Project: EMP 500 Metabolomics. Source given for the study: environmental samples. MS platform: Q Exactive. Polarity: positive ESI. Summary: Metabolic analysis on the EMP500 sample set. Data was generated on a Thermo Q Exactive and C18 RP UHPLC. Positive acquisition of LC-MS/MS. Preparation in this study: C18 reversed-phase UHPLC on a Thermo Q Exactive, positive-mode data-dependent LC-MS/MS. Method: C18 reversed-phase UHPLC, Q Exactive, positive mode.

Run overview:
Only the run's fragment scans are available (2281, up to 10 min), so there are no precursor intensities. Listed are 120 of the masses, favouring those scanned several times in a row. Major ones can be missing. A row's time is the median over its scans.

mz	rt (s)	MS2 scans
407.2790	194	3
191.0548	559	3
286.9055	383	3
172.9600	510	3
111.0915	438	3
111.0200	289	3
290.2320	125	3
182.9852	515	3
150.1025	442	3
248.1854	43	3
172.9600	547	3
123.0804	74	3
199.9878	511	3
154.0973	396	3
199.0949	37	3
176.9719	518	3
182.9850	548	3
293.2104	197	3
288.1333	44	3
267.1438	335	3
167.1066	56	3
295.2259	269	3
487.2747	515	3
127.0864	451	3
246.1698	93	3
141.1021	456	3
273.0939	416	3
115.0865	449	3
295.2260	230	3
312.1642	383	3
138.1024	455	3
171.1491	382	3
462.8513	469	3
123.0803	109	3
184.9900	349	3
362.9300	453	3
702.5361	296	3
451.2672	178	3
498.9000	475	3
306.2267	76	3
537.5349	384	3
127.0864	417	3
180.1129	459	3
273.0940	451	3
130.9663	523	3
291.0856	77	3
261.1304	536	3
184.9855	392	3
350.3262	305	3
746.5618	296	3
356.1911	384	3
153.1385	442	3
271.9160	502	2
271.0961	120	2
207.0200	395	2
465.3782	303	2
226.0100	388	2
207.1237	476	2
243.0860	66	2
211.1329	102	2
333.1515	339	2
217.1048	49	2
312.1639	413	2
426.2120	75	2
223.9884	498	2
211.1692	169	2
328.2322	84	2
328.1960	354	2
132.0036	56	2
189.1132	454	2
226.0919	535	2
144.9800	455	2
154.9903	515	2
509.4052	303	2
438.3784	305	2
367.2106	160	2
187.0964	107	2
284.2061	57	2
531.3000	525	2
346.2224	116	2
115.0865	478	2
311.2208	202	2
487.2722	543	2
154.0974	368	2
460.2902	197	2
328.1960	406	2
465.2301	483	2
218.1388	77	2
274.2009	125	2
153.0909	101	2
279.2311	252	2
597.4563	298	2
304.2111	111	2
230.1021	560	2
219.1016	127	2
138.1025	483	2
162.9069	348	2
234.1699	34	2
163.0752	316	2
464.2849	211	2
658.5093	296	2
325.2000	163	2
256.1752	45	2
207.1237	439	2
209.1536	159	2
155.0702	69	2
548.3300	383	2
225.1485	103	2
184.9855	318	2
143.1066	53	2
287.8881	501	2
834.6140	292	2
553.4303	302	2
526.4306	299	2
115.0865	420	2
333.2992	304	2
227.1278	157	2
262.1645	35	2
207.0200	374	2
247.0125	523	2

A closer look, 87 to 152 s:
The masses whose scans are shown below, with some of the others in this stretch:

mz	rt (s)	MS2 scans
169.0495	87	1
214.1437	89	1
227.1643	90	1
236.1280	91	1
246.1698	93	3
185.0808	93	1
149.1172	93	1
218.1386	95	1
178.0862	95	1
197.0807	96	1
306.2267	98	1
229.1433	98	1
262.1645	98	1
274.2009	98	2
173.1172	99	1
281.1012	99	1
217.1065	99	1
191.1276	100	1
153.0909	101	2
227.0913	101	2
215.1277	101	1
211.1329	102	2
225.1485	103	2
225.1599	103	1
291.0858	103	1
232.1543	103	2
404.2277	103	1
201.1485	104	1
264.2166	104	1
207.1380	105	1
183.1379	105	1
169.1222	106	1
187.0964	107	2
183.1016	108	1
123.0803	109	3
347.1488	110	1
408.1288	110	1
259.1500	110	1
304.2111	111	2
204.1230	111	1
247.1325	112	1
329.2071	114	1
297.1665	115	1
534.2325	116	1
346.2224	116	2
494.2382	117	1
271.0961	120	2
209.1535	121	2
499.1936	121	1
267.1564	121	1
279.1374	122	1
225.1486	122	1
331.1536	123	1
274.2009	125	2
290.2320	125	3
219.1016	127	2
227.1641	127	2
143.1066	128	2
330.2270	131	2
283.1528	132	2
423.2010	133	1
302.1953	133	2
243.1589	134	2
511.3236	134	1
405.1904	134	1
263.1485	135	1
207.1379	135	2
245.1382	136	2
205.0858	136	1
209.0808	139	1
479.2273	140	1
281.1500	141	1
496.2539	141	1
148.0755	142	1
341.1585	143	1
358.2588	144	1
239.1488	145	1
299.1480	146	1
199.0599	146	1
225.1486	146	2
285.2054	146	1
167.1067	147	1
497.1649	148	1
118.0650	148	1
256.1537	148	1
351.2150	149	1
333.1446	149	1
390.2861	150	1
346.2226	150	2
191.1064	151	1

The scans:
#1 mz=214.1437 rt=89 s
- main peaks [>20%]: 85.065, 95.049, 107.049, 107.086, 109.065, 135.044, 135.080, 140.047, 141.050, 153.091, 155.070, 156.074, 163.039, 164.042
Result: C11H20NO3+; most likely C11H16O3 as [M+NH4]+. No structure assigned.
Peak formulas, by exact mass:
- 85.065 C5H9O+
- 95.049 C6H7O+
- 107.049 C7H7O+
- 107.086 C8H11+
- 109.065 C7H9O+
- 135.080 C9H11O+
- 140.047 C7H8O3+•
- 153.091 C9H13O2+
- 155.070 C8H11O3+

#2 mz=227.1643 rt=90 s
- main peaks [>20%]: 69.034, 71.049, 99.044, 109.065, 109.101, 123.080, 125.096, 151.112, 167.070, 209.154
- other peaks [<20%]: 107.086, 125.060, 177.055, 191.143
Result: C13H23O3+; most likely C13H22O3 as [M+H]+. No structure assigned.
Peak formulas, by exact mass:
- 69.034 C4H5O+
- 71.049 C4H7O+
- 99.044 C5H7O2+
- 107.086 C8H11+
- 109.065 C7H9O+
- 109.101 C8H13+
- 123.080 C8H11O+
- 125.060 C7H9O2+
- 125.096 C8H13O+
- 151.112 C10H15O+
- 191.143 C13H19O+
- 209.154 C13H21O2+

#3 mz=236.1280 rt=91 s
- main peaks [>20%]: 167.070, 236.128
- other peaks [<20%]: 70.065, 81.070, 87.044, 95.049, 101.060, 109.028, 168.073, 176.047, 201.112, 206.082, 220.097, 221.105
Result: Ion formula C13H18NO3+; adduct and structure open.
Peak formulas, by exact mass:
- 70.065 C4H8N+
- 87.044 C4H7O2+
- 109.028 C6H5O2+
- 167.070 C9H11O3+
- 220.097 C12H14NO3+
- 236.128 C13H18NO3+ precursor

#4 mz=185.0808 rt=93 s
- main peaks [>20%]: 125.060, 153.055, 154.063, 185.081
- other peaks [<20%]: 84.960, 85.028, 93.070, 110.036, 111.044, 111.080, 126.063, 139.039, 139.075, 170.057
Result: C9H12O4, seen as [M+H]+. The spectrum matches 3,4,5-Trimethoxyphenol, COc1cc(O)cc(OC)c1OC (MSI level 2). No standard was run, so an isomer is possible. Belongs to Benzenoids / Phenols.
Peak formulas, by exact mass:
- 111.044 C6H7O2+
- 125.060 C7H9O2+
- 139.039 C7H7O3+
- 153.055 C8H9O3+
- 154.063 C8H10O3+•
- 185.081 C9H13O4+ precursor

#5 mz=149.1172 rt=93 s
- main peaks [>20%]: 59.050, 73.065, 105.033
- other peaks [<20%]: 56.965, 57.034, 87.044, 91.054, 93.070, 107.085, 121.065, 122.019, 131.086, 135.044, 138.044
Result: C7H17O3+; most likely C7H16O3 as [M+H]+. No structure assigned. Class: Organooxygen compounds.
Peak formulas, by exact mass:
- 57.034 C3H5O+
- 59.050 C3H7O+
- 73.065 C4H9O+
- 87.044 C4H7O2+

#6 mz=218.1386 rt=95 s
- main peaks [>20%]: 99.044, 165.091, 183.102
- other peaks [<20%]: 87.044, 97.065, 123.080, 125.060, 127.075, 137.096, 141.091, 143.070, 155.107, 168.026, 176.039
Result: C10H20NO4+; most likely C10H16O4 as [M+NH4]+. No structure assigned.
Ranked candidates for C10H16O4 [M+NH4]+:
- 6,9-dioxo-decanoic acid, CC(=O)CCC(=O)CCCCC(=O)O: 17%
- other: 83%
Peak formulas, by exact mass:
- 87.044 C4H7O2+
- 97.065 C6H9O+
- 99.044 C5H7O2+
- 123.080 C8H11O+
- 125.060 C7H9O2+
- 127.075 C7H11O2+
- 137.096 C9H13O+
- 141.091 C8H13O2+
- 143.070 C7H11O3+
- 155.107 C9H15O2+
- 165.091 C10H13O2+
- 183.102 C10H15O3+

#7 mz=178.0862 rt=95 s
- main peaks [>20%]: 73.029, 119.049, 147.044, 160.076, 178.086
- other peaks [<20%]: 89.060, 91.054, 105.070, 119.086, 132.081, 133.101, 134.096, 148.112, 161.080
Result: Ion formula C10H12NO2+; adduct and structure open.
Peak formulas, by exact mass:
- 73.029 C3H5O2+
- 91.054 C7H7+
- 105.070 C8H9+
- 119.049 C8H7O+
- 119.086 C9H11+
- 132.081 C9H10N+
- 134.096 C9H12N+
- 147.044 C9H7O2+
- 160.076 C10H10NO+
- 178.086 C10H12NO2+ precursor

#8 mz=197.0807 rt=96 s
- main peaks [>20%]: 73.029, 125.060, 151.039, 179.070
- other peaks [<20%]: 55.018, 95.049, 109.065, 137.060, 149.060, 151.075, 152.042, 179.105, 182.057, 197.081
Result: Ion formula C10H13O4+; adduct and structure open.
Peak formulas, by exact mass:
- 73.029 C3H5O2+
- 125.060 C7H9O2+
- 137.060 C8H9O2+
- 151.039 C8H7O3+
- 151.075 C9H11O2+
- 179.070 C10H11O3+
- 197.081 C10H13O4+ precursor

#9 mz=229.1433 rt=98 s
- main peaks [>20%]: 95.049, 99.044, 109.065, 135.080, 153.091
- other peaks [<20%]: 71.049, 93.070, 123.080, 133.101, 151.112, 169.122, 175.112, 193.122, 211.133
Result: C12H21O4+; most likely C12H20O4 as [M+H]+. No structure assigned.
Peak formulas, by exact mass:
- 71.049 C4H7O+
- 93.070 C7H9+
- 95.049 C6H7O+
- 99.044 C5H7O2+
- 109.065 C7H9O+
- 123.080 C8H11O+
- 133.101 C10H13+
- 135.080 C9H11O+
- 151.112 C10H15O+
- 153.091 C9H13O2+
- 169.122 C10H17O2+
- 175.112 C12H15O+
- 193.122 C12H17O2+
- 211.133 C12H19O3+

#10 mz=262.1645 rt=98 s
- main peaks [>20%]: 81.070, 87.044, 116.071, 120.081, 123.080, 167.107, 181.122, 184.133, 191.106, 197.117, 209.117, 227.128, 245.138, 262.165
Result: Ion formula C12H24NO5+; adduct and structure open.
Peak formulas, by exact mass:
- 81.070 C6H9+
- 87.044 C4H7O2+
- 123.080 C8H11O+
- 167.107 C10H15O2+
- 181.122 C11H17O2+
- 184.133 C10H18NO2+
- 191.106 C12H15O2+
- 197.117 C11H17O3+
- 209.117 C12H17O3+
- 227.128 C12H19O4+
- 245.138 C12H21O5+
- 262.165 C12H24NO5+ precursor

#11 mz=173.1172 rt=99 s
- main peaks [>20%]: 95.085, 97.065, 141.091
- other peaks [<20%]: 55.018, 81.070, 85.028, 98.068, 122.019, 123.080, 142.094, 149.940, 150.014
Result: C9H17O3+; most likely C9H16O3 as [M+H]+. No structure assigned.
Ranked candidates for C9H16O3 [M+H]+:
- methyl 3-(oxan-3-yl)propanoate, COC(=O)CCC1CCCOC1: 11%
- other: 89%
Peak formulas, by exact mass:
- 81.070 C6H9+
- 95.085 C7H11+
- 97.065 C6H9O+
- 123.080 C8H11O+
- 141.091 C8H13O2+

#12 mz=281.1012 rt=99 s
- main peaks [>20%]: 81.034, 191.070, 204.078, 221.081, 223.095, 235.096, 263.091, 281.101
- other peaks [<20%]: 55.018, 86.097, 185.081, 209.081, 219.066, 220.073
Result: Level 4: C14H17O6+.
Peak formulas, by exact mass:
- 55.018 C3H3O+
- 81.034 C5H5O+
- 185.081 C9H13O4+
- 191.070 C11H11O3+
- 204.078 C12H12O3+•
- 209.081 C11H13O4+
- 219.066 C12H11O4+
- 220.073 C12H12O4+•
- 221.081 C12H13O4+
- 235.096 C13H15O4+
- 263.091 C14H15O5+
- 281.101 C14H17O6+ precursor

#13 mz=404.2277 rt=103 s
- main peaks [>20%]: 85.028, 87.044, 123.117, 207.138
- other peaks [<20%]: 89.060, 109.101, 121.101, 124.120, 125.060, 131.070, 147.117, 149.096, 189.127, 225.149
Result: C19H34NO8+; most likely C19H30O8 as [M+NH4]+. No structure assigned. Class: Prenol lipids.
Ranked candidates for C19H30O8 [M+NH4]+:
- CC(=O)C=C(O)C1=C(C)CC(OC2OC(CO)C(O)C(O)C2O)CC1(C)C: 23%
- CC(=O)C=CC12OC1(C)CC(OC1OC(CO)C(O)C(O)C1O)CC2(C)C: 8%
- Sonchuionoside C, CC(=O)C=CC1=C(C)C(O)C(OC2OC(CO)C(O)C(O)C2O)CC1(C)C: 6%
- Citroside A, CC(=O)C=C=C1C(C)(C)CC(O)CC1(C)OC1OC(CO)C(O)C(O)C1O: 4%
- other: 59%
Peak formulas, by exact mass:
- 85.028 C4H5O2+
- 87.044 C4H7O2+
- 89.060 C4H9O2+
- 109.101 C8H13+
- 121.101 C9H13+
- 123.117 C9H15+
- 125.060 C7H9O2+
- 131.070 C6H11O3+
- 147.117 C11H15+
- 149.096 C10H13O+
- 189.127 C13H17O+
- 207.138 C13H19O2+
- 225.149 C13H21O3+

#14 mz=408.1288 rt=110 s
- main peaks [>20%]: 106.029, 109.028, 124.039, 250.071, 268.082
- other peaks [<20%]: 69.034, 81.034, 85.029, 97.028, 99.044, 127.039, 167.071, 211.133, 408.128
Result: C19H22NO9+; most likely C19H21NO9 as [M+H]+. No structure assigned. Class: Organooxygen compounds.
Ranked candidates for C19H21NO9 [M+H]+:
- COc1cc(O)ccc1OC1OC(COC(=O)c2cccnc2)C(O)C(O)C1O (in silico): 10%
- COc1cc(OC2OC(COC(=O)c3cccnc3)C(O)C(O)C2O)ccc1O (in silico): 4%
- other: 86%
Peak formulas, by exact mass:
- 69.034 C4H5O+
- 81.034 C5H5O+
- 85.029 C4H5O2+
- 97.028 C5H5O2+
- 99.044 C5H7O2+
- 106.029 C6H4NO+
- 109.028 C6H5O2+
- 124.039 C6H6NO2+
- 127.039 C6H7O3+
- 167.071 C9H11O3+
- 250.071 C12H12NO5+
- 268.082 C12H14NO6+
- 408.128 C19H22NO9+ precursor

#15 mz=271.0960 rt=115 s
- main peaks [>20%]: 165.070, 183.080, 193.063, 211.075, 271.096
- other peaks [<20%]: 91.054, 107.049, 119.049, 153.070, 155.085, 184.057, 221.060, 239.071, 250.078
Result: Ion formula C16H15O4+; adduct and structure open. Class: Stilbenes.
Peak formulas, by exact mass:
- 91.054 C7H7+
- 107.049 C7H7O+
- 119.049 C8H7O+
- 153.070 C12H9+
- 155.085 C12H11+
- 165.070 C13H9+
- 183.080 C13H11O+
- 211.075 C14H11O2+
- 221.060 C15H9O2+
- 239.071 C15H11O3+
- 271.096 C16H15O4+ precursor

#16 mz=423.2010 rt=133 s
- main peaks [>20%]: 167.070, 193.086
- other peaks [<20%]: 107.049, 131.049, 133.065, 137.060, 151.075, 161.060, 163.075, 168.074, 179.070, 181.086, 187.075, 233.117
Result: [M+H]+ of C22H30O8; best candidate, uncertain: 5,5'-Dimethoxysecoisolariciresinol, COc1cc(CC(CO)C(CO)Cc2cc(OC)c(O)c(OC)c2)cc(OC)c1O. Class: Dibenzylbutane lignans.
Ranked candidates for C22H30O8 [M+H]+:
- 5,5'-Dimethoxysecoisolariciresinol, COc1cc(CC(CO)C(CO)Cc2cc(OC)c(O)c(OC)c2)cc(OC)c1O: 56%
- COc1cc(CC(O)C(O)CC(O)CCc2cc(OC)c(O)c(OC)c2)ccc1O: 4%
- other: 40%
Peak formulas, by exact mass:
- 107.049 C7H7O+
- 131.049 C9H7O+
- 133.065 C9H9O+
- 161.060 C10H9O2+
- 163.075 C10H11O2+
- 167.070 C9H11O3+
- 181.086 C10H13O3+
- 193.086 C11H13O3+

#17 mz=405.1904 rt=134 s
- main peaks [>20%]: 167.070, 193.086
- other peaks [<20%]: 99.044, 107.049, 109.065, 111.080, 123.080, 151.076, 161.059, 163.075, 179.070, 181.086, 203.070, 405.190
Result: Appears at about the same time as scan 16, and together they fit one molecule, C22H30O8, as [M+H]+ there and [M+H-H2O]+ here. So this ion is probably C22H29O7+.
Peak formulas, by exact mass:
- 99.044 C5H7O2+
- 107.049 C7H7O+
- 109.065 C7H9O+
- 111.080 C7H11O+
- 123.080 C8H11O+
- 151.076 C9H11O2+
- 161.059 C10H9O2+
- 163.075 C10H11O2+
- 167.070 C9H11O3+
- 179.070 C10H11O3+
- 181.086 C10H13O3+
- 193.086 C11H13O3+
- 203.070 C12H11O3+
- 405.190 C22H29O7+ precursor

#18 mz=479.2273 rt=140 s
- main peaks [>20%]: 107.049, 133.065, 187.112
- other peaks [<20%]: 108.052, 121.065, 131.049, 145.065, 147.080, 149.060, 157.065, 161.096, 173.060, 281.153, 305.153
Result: [M+H]+ of C25H34O9; a weak lead is OCC1OC(OC(CCc2ccc(O)cc2)CC(O)CCc2ccc(O)cc2)C(O)C(O)C1O or something close to it.
Peak formulas, by exact mass:
- 107.049 C7H7O+
- 131.049 C9H7O+
- 133.065 C9H9O+
- 145.065 C10H9O+
- 147.080 C10H11O+
- 149.060 C9H9O2+
- 157.065 C11H9O+
- 161.096 C11H13O+
- 173.060 C11H9O2+
- 187.112 C13H15O+
- 281.153 C19H21O2+

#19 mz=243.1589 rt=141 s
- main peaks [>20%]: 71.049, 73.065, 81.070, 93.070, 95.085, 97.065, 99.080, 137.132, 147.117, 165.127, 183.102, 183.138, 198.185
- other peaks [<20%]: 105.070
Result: C13H23O4+; most likely C13H22O4 as [M+H]+. No structure assigned.
Peak formulas, by exact mass:
- 71.049 C4H7O+
- 73.065 C4H9O+
- 81.070 C6H9+
- 93.070 C7H9+
- 95.085 C7H11+
- 97.065 C6H9O+
- 99.080 C6H11O+
- 105.070 C8H9+
- 137.132 C10H17+
- 147.117 C11H15+
- 165.127 C11H17O+
- 183.102 C10H15O3+
- 183.138 C11H19O2+

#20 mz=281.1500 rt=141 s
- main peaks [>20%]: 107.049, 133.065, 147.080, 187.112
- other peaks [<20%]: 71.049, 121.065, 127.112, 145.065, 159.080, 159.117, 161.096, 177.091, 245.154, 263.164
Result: Formula candidates: C14H21N2O4+ 0.32. Small ions: 127.112 C8H15O+, 121.065 C8H9O+, 107.049 C7H7O+.

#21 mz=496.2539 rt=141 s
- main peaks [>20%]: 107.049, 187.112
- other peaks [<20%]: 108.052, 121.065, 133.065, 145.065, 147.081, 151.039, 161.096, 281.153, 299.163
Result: Appears at about the same time as scan 18, and the two masses fit one molecule, C25H34O9, as [M+H]+ there and [M+NH4]+ here. [M+NH4]+ of C25H34O9; a weak lead is OCC1OC(OC(CCc2ccc(O)cc2)CC(O)CCc2ccc(O)cc2)C(O)C(O)C1O or something close to it.
Peak formulas, by exact mass:
- 107.049 C7H7O+
- 133.065 C9H9O+
- 147.081 C10H11O+
- 161.096 C11H13O+
- 187.112 C13H15O+

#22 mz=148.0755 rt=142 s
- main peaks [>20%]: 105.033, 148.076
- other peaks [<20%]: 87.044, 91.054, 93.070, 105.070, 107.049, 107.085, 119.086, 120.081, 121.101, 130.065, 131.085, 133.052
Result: Ion formula C9H10NO+; adduct and structure open.
Peak formulas, by exact mass:
- 91.054 C7H7+
- 93.070 C7H9+
- 105.033 C7H5O+
- 105.070 C8H9+
- 107.049 C7H7O+
- 120.081 C8H10N+
- 130.065 C9H8N+
- 133.052 C8H7NO+•
- 148.076 C9H10NO+ precursor

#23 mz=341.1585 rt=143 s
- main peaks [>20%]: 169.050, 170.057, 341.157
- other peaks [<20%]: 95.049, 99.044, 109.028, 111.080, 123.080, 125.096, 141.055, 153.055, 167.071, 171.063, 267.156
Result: Formula candidates: C17H25O7+ 0.46. Small ions: 141.055 C7H9O3+, 99.044 C5H7O2+.

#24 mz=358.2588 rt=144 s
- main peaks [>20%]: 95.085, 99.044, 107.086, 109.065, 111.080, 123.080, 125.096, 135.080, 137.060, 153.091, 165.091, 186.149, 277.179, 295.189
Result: Best ion formula, uncertain: C19H36NO5+. This scan alone may not settle the call.
Peak formulas, by exact mass:
- 95.085 C7H11+
- 99.044 C5H7O2+
- 107.086 C8H11+
- 109.065 C7H9O+
- 111.080 C7H11O+
- 123.080 C8H11O+
- 125.096 C8H13O+
- 135.080 C9H11O+
- 137.060 C8H9O2+
- 153.091 C9H13O2+
- 165.091 C10H13O2+
- 186.149 C10H20NO2+
- 277.179 C17H25O3+
- 295.189 C17H27O4+

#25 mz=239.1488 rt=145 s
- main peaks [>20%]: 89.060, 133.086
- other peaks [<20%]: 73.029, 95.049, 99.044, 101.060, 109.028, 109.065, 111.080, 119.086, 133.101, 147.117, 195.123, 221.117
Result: [M+H]+ of C10H22O6, probably pentaethylene glycol, OCCOCCOCCOCCOCCO.
Ranked candidates for C10H22O6 [M+H]+:
- pentaethylene glycol, OCCOCCOCCOCCOCCO: 76%
- other: 24%
Peak formulas, by exact mass:
- 73.029 C3H5O2+
- 89.060 C4H9O2+ (piece *CCOCCO)
- 95.049 C6H7O+
- 99.044 C5H7O2+
- 101.060 C5H9O2+
- 109.028 C6H5O2+
- 109.065 C7H9O+
- 111.080 C7H11O+
- 119.086 C9H11+
- 133.086 C6H13O3+ (piece *CCOCCOCCO)
- 195.123 C8H19O5+

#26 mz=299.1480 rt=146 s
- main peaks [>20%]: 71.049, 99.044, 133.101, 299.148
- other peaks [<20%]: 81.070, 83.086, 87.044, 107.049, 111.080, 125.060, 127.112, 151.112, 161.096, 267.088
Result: C15H23O6+; most likely C15H22O6 as [M+H]+. No structure assigned. This scan alone may not settle the call.
Peak formulas, by exact mass:
- 71.049 C4H7O+
- 81.070 C6H9+
- 83.086 C6H11+
- 87.044 C4H7O2+
- 99.044 C5H7O2+
- 107.049 C7H7O+
- 111.080 C7H11O+
- 125.060 C7H9O2+
- 127.112 C8H15O+
- 133.101 C10H13+
- 151.112 C10H15O+
- 161.096 C11H13O+
- 299.148 C15H23O6+ precursor

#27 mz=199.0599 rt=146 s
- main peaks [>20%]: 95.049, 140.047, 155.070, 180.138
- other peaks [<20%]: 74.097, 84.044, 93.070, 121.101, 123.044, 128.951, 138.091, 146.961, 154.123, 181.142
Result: C9H11O5+; most likely C9H10O5 as [M+H]+. No structure assigned.
Ranked candidates for C9H10O5 [M+H]+:
- Syringic acid, COc1cc(C(=O)O)cc(OC)c1O: 10%
- 3-Hydroxy-4,5-dimethoxybenzoic acid, COc1cc(C(=O)O)cc(O)c1OC: 5%
- other: 85%
Peak formulas, by exact mass:
- 93.070 C7H9+
- 95.049 C6H7O+
- 123.044 C7H7O2+
- 140.047 C7H8O3+•
- 155.070 C8H11O3+

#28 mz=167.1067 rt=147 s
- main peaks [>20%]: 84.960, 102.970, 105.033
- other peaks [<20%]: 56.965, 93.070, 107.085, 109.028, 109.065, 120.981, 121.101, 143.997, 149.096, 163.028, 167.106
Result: C10H15O2+; most likely C10H14O2 as [M+H]+. No structure assigned. Much of the strong signal is not assigned to this ion.

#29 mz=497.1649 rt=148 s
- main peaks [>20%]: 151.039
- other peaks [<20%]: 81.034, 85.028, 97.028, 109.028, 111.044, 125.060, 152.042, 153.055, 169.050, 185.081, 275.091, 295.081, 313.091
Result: Ion formula C23H29O12+; adduct and structure open. Class: Tannins.
Peak formulas, by exact mass:
- 125.060 C7H9O2+
- 151.039 C8H7O3+
- 153.055 C8H9O3+
- 169.050 C8H9O4+
- 185.081 C9H13O4+
- 295.081 C14H15O7+

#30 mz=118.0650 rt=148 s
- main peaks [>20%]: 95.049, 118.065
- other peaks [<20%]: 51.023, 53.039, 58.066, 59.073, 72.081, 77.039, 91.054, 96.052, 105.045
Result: Best ion formula, uncertain: C8H8N+.

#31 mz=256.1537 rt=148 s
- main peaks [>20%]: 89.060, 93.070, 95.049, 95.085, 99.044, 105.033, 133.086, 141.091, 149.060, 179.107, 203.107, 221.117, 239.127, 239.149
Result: C13H22NO4+; most likely C13H18O4 as [M+NH4]+. No structure assigned. This scan alone may not settle the call.
Peak formulas, by exact mass:
- 89.060 C4H9O2+
- 93.070 C7H9+
- 95.049 C6H7O+
- 95.085 C7H11+
- 99.044 C5H7O2+
- 105.033 C7H5O+
- 133.086 C6H13O3+
- 141.091 C8H13O2+
- 179.107 C11H15O2+
- 203.107 C13H15O2+
- 221.117 C13H17O3+
- 239.127 C13H19O4+

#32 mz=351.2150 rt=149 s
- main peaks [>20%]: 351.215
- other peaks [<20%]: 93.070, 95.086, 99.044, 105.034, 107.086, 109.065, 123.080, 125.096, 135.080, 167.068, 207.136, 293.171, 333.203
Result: Ion formula C20H31O5+; adduct and structure open. This scan alone may not settle the call.
Peak formulas, by exact mass:
- 93.070 C7H9+
- 95.086 C7H11+
- 99.044 C5H7O2+
- 105.034 C7H5O+
- 107.086 C8H11+
- 109.065 C7H9O+
- 123.080 C8H11O+
- 125.096 C8H13O+
- 135.080 C9H11O+
- 351.215 C20H31O5+ precursor

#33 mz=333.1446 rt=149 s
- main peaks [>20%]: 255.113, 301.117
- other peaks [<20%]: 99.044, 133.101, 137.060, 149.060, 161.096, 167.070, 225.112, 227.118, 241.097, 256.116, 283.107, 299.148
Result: C17H21N2O5+; most likely C17H20N2O5 as [M+H]+. No structure assigned.
Peak formulas, by exact mass:
- 99.044 C5H7O2+
- 133.101 C10H13+
- 137.060 C8H9O2+
- 149.060 C9H9O2+
- 161.096 C11H13O+
- 167.070 C9H11O3+
- 225.112 C12H17O4+
- 227.118 C14H15N2O+
- 241.097 C14H13N2O2+
- 255.113 C15H15N2O2+
- 283.107 C16H15N2O3+
- 301.117 C16H17N2O4+

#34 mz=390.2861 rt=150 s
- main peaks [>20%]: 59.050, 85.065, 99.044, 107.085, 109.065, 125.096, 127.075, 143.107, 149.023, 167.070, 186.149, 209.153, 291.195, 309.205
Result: Formula candidates: C20H40NO6+ 0.45. Small ions: 143.107 C8H15O2+, 127.075 C7H11O2+, 125.096 C8H13O+, 109.065 C7H9O+, 107.085 C8H11+, 99.044 C5H7O2+, 85.065 C5H9O+, 59.050 C3H7O+.

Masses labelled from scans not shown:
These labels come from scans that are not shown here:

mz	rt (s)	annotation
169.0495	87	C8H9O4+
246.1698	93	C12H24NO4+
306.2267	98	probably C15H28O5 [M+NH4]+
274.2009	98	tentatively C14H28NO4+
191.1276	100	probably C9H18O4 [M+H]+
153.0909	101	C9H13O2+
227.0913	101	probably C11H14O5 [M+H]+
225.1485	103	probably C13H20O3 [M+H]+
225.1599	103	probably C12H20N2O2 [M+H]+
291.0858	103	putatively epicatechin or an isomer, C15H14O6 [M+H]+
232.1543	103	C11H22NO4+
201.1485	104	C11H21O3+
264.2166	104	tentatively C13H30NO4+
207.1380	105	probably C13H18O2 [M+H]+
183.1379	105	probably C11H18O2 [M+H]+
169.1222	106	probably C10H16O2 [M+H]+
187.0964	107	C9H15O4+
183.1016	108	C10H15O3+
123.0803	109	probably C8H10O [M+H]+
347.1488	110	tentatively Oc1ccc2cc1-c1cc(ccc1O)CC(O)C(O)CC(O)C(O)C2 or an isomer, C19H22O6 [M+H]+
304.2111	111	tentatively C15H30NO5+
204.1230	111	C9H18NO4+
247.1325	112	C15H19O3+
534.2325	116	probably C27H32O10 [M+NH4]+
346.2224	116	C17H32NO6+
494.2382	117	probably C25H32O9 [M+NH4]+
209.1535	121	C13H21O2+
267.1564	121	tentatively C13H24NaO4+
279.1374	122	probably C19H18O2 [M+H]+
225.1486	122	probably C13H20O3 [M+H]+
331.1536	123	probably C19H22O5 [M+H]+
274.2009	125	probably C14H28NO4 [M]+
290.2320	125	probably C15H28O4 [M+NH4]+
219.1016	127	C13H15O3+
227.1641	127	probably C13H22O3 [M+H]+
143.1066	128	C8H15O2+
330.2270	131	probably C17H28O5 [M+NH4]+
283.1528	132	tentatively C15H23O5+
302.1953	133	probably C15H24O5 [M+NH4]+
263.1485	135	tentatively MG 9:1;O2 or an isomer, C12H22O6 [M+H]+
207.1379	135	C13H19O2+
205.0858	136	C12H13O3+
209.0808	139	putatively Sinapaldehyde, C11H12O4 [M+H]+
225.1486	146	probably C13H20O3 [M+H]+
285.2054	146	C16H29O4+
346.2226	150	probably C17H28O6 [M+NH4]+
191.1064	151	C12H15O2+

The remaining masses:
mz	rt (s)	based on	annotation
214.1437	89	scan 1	probably C11H16O3 [M+NH4]+
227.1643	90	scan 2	probably C13H22O3 [M+H]+
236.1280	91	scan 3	C13H18NO3+
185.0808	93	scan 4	putatively 3,4,5-Trimethoxyphenol, C9H12O4 [M+H]+
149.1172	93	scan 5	probably C7H16O3 [M+H]+
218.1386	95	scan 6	probably C10H16O4 [M+NH4]+
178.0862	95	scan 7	C10H12NO2+
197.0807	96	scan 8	C10H13O4+
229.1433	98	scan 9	probably C12H20O4 [M+H]+
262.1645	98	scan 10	C12H24NO5+
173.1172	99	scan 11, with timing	probably [M+H-H2O]+ of the molecule that gives 191.1276 (C9H18O4)
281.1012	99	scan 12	C14H17O6+
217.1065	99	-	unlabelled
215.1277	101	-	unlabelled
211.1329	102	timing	probably [M+H-H2O]+ of the molecule that gives 229.1433 (C12H20O4)
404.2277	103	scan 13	probably C19H30O8 [M+NH4]+
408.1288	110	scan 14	probably C19H21NO9 [M+H]+
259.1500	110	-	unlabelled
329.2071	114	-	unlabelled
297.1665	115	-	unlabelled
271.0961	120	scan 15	C16H15O4+
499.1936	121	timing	probably [M+Na]+ of the molecule that gives 494.2382 (C25H32O9)
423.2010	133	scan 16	tentatively 5,5'-Dimethoxysecoisolariciresinol, C22H30O8 [M+H]+
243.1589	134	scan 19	probably C13H22O4 [M+H]+
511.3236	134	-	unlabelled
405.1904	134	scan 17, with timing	probably [M+H-H2O]+ of the molecule that gives 423.2010 (tentatively 5,5'-Dimethoxysecoisolariciresinol)
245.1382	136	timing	probably [M+H-H2O]+ of the molecule that gives 263.1485 (tentatively MG 9:1;O2 or an isomer)
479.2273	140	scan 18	tentatively OCC1OC(OC(CCc2ccc(O)cc2)CC(O)CCc2ccc(O)cc2)C(O)C(O)C1O or an isomer, C25H34O9 [M+H]+
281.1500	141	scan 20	unlabelled
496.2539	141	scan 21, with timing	probably [M+NH4]+ of the molecule that gives 479.2273 (C25H34O9)
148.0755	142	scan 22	C9H10NO+
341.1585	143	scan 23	unlabelled
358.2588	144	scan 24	tentatively C19H36NO5+
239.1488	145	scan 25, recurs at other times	likely pentaethylene glycol, C10H22O6 [M+H]+, usually a lab contaminant (perhaps background, or a peak's tail)
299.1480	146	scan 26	probably C15H22O6 [M+H]+
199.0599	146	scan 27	probably C9H10O5 [M+H]+
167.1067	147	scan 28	probably C10H14O2 [M+H]+ (the spectrum may be mixed)
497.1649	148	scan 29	C23H29O12+
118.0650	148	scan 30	tentatively C8H8N+
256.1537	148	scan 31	probably C13H18O4 [M+NH4]+
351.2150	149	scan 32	probably C20H31O5+
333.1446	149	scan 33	probably C17H20N2O5 [M+H]+
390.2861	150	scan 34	unlabelled

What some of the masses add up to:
- At 98 s, 2 masses probably come from one molecule, C12H20O4: 229.1433 [M+H]+ and 211.1329 [M+H-H2O]+.
- At 100 s, 2 masses probably come from one molecule, C9H18O4: 191.1276 [M+H]+ and 173.1172 [M+H-H2O]+.
- At 117 s, 2 masses probably come from one molecule, C25H32O9: 494.2382 [M+NH4]+ and 499.1936 [M+Na]+.
- At 133 s, 2 masses probably come from one molecule, tentatively 5,5'-Dimethoxysecoisolariciresinol (C22H30O8): 423.2010 [M+H]+ and 405.1904 [M+H-H2O]+.
- At 135 s, 2 masses probably come from one molecule, tentatively MG 9:1;O2 or an isomer (C12H22O6): 263.1485 [M+H]+ and 245.1382 [M+H-H2O]+.
- At 140 s, 2 masses probably come from one molecule, tentatively OCC1OC(OC(CCc2ccc(O)cc2)CC(O)CCc2ccc(O)cc2)C(O)C(O)C1O or an isomer (C25H34O9): 479.2273 [M+H]+ and 496.2539 [M+NH4]+.